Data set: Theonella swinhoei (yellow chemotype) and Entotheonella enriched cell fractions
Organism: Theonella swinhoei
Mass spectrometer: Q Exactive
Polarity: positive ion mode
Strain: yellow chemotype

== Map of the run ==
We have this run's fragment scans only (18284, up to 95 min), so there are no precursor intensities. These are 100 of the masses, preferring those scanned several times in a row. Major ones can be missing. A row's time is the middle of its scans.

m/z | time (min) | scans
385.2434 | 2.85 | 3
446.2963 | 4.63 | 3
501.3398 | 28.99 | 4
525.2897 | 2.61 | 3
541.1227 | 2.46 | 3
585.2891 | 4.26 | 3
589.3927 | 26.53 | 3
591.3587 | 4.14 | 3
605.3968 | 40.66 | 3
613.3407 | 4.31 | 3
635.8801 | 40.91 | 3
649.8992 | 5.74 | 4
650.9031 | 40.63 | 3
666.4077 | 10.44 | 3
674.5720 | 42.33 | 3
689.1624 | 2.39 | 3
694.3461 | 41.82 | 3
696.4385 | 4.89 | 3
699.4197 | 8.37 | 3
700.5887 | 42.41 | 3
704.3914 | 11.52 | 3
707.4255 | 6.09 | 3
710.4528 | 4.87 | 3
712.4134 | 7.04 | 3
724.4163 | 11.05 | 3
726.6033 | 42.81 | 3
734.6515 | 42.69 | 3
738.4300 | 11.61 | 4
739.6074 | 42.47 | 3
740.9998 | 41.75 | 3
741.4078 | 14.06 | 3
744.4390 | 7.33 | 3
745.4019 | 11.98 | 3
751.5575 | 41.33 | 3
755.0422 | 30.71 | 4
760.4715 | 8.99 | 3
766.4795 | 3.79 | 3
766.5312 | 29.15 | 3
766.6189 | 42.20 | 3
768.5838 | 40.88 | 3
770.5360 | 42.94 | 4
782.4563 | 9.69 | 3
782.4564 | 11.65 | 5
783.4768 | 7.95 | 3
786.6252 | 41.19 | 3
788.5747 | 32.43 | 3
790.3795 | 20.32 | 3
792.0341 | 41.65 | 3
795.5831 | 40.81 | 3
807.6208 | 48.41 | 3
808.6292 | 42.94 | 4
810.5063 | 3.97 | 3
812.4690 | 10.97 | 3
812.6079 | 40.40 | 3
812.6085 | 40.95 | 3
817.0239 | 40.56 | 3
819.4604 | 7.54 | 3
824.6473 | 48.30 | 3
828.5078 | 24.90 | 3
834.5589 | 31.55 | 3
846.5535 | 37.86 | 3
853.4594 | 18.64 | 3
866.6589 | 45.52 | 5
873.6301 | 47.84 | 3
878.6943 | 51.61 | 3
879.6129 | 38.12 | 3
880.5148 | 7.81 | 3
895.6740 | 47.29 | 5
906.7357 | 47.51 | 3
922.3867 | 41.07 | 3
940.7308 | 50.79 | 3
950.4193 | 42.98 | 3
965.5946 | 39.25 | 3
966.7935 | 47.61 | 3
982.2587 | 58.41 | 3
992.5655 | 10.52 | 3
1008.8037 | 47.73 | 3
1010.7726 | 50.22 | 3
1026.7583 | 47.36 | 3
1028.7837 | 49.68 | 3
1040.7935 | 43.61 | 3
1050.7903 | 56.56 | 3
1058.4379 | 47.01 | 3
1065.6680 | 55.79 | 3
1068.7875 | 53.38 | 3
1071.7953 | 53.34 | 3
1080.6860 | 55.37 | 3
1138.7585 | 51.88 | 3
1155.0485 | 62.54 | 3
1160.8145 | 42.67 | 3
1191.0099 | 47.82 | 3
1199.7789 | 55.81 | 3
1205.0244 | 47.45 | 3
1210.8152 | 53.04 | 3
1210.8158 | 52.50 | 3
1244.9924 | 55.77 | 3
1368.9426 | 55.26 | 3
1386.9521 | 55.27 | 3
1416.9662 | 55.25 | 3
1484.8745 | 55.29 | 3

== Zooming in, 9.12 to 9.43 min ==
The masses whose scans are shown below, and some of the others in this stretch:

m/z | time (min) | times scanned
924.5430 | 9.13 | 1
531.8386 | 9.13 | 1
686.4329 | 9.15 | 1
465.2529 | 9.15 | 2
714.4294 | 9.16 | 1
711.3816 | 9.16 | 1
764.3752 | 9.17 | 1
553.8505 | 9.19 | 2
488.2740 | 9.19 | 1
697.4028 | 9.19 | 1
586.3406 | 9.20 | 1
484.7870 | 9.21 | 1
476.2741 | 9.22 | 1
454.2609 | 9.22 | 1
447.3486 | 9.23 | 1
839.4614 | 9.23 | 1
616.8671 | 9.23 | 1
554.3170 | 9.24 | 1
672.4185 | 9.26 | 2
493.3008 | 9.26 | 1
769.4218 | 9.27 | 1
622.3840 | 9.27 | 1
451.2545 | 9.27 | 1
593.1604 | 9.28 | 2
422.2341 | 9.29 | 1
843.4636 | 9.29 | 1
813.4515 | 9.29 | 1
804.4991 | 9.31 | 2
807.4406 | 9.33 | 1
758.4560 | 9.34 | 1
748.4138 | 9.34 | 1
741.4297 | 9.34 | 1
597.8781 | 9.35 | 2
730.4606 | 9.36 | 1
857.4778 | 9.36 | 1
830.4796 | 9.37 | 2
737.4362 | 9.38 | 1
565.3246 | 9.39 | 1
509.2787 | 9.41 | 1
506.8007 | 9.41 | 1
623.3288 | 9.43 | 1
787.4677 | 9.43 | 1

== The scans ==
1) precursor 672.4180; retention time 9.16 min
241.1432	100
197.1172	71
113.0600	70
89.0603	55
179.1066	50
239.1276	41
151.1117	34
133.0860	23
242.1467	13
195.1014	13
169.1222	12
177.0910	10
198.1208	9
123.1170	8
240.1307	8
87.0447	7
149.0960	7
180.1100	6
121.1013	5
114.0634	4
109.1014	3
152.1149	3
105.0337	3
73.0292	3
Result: Best ion formula, uncertain: C31H62NO14+.
Peak assignments:
- 241.1432 C13H21O4+
- 239.1276 C13H19O4+
- 197.1172 C11H17O3+
- 195.1014 C11H15O3+
- 179.1066 C11H15O2+
- 177.0910 C11H13O2+
- 169.1222 C10H17O2+
- 151.1117 C10H15O+
- 149.0960 C10H13O+
- 123.1170 C9H15+
- 121.1013 C9H13+
- 113.0600 C6H9O2+
- 89.0603 C4H9O2+
- 87.0447 C4H7O2+

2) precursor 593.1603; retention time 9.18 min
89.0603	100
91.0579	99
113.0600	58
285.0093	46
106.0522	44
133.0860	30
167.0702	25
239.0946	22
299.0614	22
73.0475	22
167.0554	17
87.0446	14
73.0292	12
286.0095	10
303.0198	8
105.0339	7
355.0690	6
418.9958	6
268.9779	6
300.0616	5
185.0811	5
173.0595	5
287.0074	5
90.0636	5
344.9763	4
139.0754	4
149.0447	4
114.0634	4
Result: Fragments with one fitting formula: 89.0603 C4H9O2+, 87.0446 C4H7O2+, 73.0292 C3H5O2+. Possible markers: 89.0603 (polyethylene glycol unit).

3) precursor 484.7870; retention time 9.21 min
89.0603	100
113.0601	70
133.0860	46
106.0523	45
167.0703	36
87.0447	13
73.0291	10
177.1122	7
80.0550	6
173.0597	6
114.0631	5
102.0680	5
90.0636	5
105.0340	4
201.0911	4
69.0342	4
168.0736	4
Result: Fragments with one fitting formula: 89.0603 C4H9O2+, 87.0447 C4H7O2+, 73.0291 C3H5O2+. Possible markers: 89.0603 (polyethylene glycol unit).

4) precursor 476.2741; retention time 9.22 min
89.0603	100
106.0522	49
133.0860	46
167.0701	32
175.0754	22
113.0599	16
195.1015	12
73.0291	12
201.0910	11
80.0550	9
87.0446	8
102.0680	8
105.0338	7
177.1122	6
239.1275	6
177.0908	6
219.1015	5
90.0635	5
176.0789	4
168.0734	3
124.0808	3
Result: Fragments with one fitting formula: 89.0603 C4H9O2+, 87.0446 C4H7O2+, 73.0291 C3H5O2+. Possible markers: 89.0603 (polyethylene glycol unit).

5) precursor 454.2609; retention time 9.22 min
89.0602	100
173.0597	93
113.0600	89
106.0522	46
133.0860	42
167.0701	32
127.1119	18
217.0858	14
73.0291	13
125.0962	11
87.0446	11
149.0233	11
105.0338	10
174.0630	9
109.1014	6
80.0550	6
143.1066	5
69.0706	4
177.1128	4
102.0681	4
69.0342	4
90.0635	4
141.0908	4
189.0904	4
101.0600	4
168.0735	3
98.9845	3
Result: Fragments with one fitting formula: 89.0602 C4H9O2+, 87.0446 C4H7O2+, 73.0291 C3H5O2+. Possible markers: 89.0602 (polyethylene glycol unit).

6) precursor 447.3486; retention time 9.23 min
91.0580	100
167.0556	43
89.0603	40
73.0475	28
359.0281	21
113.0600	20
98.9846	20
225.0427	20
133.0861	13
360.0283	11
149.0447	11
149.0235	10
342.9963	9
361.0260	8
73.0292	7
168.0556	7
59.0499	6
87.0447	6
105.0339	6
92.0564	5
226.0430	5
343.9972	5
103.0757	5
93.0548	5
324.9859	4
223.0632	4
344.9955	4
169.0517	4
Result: Fragments with one fitting formula: 89.0603 C4H9O2+, 87.0447 C4H7O2+, 73.0292 C3H5O2+, 59.0499 C3H7O+. Possible markers: 89.0603 (polyethylene glycol unit).

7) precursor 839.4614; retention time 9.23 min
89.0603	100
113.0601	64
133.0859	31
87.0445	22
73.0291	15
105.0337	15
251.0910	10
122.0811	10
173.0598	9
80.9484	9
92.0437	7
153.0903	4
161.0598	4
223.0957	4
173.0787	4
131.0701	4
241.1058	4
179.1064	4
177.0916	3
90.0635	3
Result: Fragments with one fitting formula: 122.0811 C4H12NO3+, 89.0603 C4H9O2+, 87.0445 C4H7O2+, 73.0291 C3H5O2+. Possible markers: 89.0603 (polyethylene glycol unit).

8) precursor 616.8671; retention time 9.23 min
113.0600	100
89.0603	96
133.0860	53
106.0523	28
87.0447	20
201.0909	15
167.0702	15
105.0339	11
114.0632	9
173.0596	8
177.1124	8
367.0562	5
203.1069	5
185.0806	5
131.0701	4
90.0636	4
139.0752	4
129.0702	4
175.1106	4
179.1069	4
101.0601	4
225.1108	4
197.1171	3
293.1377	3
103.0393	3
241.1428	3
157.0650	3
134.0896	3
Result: Fragments with one fitting formula: 89.0603 C4H9O2+, 87.0447 C4H7O2+. Possible markers: 89.0603 (polyethylene glycol unit).

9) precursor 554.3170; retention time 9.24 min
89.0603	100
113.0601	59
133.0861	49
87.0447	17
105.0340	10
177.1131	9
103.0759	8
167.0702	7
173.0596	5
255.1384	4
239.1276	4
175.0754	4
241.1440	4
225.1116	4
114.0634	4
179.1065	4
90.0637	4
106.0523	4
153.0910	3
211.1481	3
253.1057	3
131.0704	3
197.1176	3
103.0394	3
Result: Tentative formulas, best first: C25H48NO12+ 0.24. Fragments with one fitting formula: 89.0603 C4H9O2+, 87.0447 C4H7O2+. Possible markers: 89.0603 (polyethylene glycol unit).

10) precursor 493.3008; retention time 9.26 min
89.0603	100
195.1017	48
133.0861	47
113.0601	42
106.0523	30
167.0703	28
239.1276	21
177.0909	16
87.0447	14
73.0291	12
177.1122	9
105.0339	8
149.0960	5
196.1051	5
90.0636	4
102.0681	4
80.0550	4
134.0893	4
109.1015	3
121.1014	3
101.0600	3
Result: Best ion formula, uncertain: C24H45O10+.
Peak assignments:
- 239.1276 C13H19O4+
- 195.1017 C11H15O3+
- 177.1122 C8H17O4+
- 177.0909 C11H13O2+
- 167.0703 C9H11O3+
- 149.0960 C10H13O+
- 113.0601 C6H9O2+
- 105.0339 C7H5O+
- 89.0603 C4H9O2+
- 87.0447 C4H7O2+
- 73.0291 C3H5O2+

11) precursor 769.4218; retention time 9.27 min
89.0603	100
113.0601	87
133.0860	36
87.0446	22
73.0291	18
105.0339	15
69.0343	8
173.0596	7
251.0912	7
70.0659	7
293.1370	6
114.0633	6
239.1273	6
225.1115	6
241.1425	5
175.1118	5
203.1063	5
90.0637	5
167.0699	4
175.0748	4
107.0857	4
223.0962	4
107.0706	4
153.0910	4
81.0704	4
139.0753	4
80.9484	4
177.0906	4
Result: Fragments with one fitting formula: 89.0603 C4H9O2+, 87.0446 C4H7O2+, 73.0291 C3H5O2+, 70.0659 C4H8N+. Possible markers: 89.0603 (polyethylene glycol unit).

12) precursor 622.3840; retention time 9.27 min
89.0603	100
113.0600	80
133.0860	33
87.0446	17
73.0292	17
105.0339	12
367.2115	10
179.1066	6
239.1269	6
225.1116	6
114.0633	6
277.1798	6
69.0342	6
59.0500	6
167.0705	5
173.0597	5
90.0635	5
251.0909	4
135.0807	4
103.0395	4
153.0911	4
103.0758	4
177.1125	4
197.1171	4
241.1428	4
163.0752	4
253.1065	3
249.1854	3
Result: Fragments with one fitting formula: 89.0603 C4H9O2+, 87.0446 C4H7O2+, 73.0292 C3H5O2+, 59.0500 C3H7O+. Possible markers: 89.0603 (polyethylene glycol unit).

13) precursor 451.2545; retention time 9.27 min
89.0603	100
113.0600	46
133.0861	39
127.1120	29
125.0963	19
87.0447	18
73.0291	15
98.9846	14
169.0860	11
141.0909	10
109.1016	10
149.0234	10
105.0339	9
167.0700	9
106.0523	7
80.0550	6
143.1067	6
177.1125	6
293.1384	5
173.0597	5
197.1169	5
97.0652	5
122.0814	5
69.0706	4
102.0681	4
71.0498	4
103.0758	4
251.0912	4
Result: Fragments with one fitting formula: 89.0603 C4H9O2+, 87.0447 C4H7O2+, 73.0291 C3H5O2+. Possible markers: 89.0603 (polyethylene glycol unit).

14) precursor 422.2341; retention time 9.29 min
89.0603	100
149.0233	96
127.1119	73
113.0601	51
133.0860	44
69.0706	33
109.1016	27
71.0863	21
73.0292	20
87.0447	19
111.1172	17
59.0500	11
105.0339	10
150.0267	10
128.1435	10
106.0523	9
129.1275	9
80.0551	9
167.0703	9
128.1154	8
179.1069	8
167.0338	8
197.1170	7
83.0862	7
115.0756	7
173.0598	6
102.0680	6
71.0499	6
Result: Fragments with one fitting formula: 128.1435 C8H18N+, 111.1172 C8H15+, 89.0603 C4H9O2+, 87.0447 C4H7O2+, 83.0862 C6H11+, 73.0292 C3H5O2+, 71.0863 C5H11+, 69.0706 C5H9+, 59.0500 C3H7O+. Possible markers: 89.0603 (polyethylene glycol unit).

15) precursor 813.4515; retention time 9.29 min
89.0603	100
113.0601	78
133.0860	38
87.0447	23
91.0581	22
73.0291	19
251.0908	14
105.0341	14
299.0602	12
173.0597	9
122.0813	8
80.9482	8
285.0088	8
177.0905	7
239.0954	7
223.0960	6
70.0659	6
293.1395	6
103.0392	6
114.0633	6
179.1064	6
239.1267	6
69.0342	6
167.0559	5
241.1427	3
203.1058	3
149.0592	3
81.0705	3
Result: Fragments with one fitting formula: 122.0813 C4H12NO3+, 103.0392 C4H7O3+, 89.0603 C4H9O2+, 87.0447 C4H7O2+, 73.0291 C3H5O2+, 70.0659 C4H8N+. Possible markers: 89.0603 (polyethylene glycol unit).

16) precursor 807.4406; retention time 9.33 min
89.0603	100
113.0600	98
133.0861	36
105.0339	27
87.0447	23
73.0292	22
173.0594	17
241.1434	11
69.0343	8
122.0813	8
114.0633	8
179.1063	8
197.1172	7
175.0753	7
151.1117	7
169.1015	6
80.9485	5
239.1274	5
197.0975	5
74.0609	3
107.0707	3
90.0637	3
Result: Fragments with one fitting formula: 122.0813 C4H12NO3+, 89.0603 C4H9O2+, 87.0447 C4H7O2+, 73.0292 C3H5O2+. Possible markers: 89.0603 (polyethylene glycol unit).

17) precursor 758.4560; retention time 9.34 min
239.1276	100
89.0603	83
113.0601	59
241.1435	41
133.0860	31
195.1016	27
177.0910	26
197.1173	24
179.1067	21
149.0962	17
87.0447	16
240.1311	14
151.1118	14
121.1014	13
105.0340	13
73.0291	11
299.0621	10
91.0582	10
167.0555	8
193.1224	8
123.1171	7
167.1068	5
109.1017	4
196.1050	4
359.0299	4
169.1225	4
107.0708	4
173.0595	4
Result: Fragments with one fitting formula: 89.0603 C4H9O2+, 87.0447 C4H7O2+, 73.0291 C3H5O2+. Possible markers: 89.0603 (polyethylene glycol unit).

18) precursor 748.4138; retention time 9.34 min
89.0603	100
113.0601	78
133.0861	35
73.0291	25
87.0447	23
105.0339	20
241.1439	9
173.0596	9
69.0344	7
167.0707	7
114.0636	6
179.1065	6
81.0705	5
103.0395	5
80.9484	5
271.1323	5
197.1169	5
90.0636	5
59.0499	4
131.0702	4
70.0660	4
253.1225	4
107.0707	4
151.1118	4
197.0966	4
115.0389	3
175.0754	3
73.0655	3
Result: Best ion formula, uncertain: C36H62NO15+.
Peak assignments:
- 271.1323 C17H19O3+
- 253.1225 C17H17O2+
- 241.1439 C13H21O4+
- 197.1169 C11H17O3+
- 179.1065 C11H15O2+
- 167.0707 C9H11O3+
- 131.0702 C6H11O3+
- 113.0601 C6H9O2+
- 107.0707 C4H11O3+
- 105.0339 C7H5O+
- 103.0395 C4H7O3+
- 89.0603 C4H9O2+
- 87.0447 C4H7O2+
- 81.0705 C6H9+
- 73.0291 C3H5O2+
- 70.0660 C4H8N+
- 69.0344 C4H5O+
- 59.0499 C3H7O+

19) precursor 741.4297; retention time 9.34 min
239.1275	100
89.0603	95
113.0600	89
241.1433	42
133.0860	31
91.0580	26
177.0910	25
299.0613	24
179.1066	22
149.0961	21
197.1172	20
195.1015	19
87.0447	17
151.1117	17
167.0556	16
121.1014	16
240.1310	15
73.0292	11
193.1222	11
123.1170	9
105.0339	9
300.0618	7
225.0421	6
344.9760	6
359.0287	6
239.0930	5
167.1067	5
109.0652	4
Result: Fragments with one fitting formula: 89.0603 C4H9O2+, 87.0447 C4H7O2+, 73.0292 C3H5O2+. Possible markers: 89.0603 (polyethylene glycol unit).

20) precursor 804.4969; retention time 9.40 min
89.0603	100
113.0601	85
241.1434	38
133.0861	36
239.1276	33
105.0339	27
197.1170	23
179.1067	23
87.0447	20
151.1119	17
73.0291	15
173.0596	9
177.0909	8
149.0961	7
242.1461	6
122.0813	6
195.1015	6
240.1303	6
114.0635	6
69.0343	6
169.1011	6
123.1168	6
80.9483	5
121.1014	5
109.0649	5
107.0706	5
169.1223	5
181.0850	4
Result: Best ion formula, uncertain: C43H70N3O11+. This ion alone may not settle the call.
Peak assignments:
- 241.1434 C13H21O4+
- 239.1276 C13H19O4+
- 197.1170 C11H17O3+
- 195.1015 C11H15O3+
- 179.1067 C11H15O2+
- 177.0909 C11H13O2+
- 169.1223 C10H17O2+
- 169.1011 C13H13+
- 151.1119 C10H15O+
- 149.0961 C10H13O+
- 123.1168 C9H15+
- 122.0813 C4H12NO3+
- 121.1014 C9H13+
- 113.0601 C6H9O2+
- 109.0649 C7H9O+
- 107.0706 C4H11O3+
- 105.0339 C7H5O+
- 87.0447 C4H7O2+
- 73.0291 C3H5O2+
- 69.0343 C4H5O+

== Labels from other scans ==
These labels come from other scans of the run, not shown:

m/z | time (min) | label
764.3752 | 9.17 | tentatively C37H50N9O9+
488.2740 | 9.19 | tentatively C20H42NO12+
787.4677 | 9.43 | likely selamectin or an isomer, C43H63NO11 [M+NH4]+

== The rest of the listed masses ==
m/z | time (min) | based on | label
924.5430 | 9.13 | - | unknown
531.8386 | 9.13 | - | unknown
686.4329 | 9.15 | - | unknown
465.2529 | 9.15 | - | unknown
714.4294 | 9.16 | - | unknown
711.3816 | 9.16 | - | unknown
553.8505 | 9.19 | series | probably an ethoxylated polymer, in a series with steps of C2H4O
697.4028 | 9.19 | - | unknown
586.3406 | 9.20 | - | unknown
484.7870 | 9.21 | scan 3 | unknown
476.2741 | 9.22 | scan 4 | unknown
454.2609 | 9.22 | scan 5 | unknown
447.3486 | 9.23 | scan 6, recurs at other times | unknown (perhaps background, or a peak's tail)
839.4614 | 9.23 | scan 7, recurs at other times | unknown (perhaps background, or a peak's tail)
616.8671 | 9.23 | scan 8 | unknown
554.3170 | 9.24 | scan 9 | unknown
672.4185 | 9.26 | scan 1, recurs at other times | tentatively C31H62NO14+ (perhaps background, or a peak's tail)
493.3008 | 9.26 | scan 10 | tentatively C24H45O10+
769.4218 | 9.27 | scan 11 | unknown
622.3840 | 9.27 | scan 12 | unknown
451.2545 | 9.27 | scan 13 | unknown
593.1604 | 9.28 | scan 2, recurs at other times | unknown (perhaps background, or a peak's tail)
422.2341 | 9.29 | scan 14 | unknown
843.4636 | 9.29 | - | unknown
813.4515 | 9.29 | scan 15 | unknown
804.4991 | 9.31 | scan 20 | tentatively C43H70N3O11+
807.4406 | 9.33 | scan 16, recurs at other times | unknown (perhaps background, or a peak's tail)
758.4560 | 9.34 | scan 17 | unknown
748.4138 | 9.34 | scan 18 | tentatively C36H62NO15+
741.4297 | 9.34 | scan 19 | unknown
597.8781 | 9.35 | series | probably an ethoxylated polymer, in a series with steps of C2H4O
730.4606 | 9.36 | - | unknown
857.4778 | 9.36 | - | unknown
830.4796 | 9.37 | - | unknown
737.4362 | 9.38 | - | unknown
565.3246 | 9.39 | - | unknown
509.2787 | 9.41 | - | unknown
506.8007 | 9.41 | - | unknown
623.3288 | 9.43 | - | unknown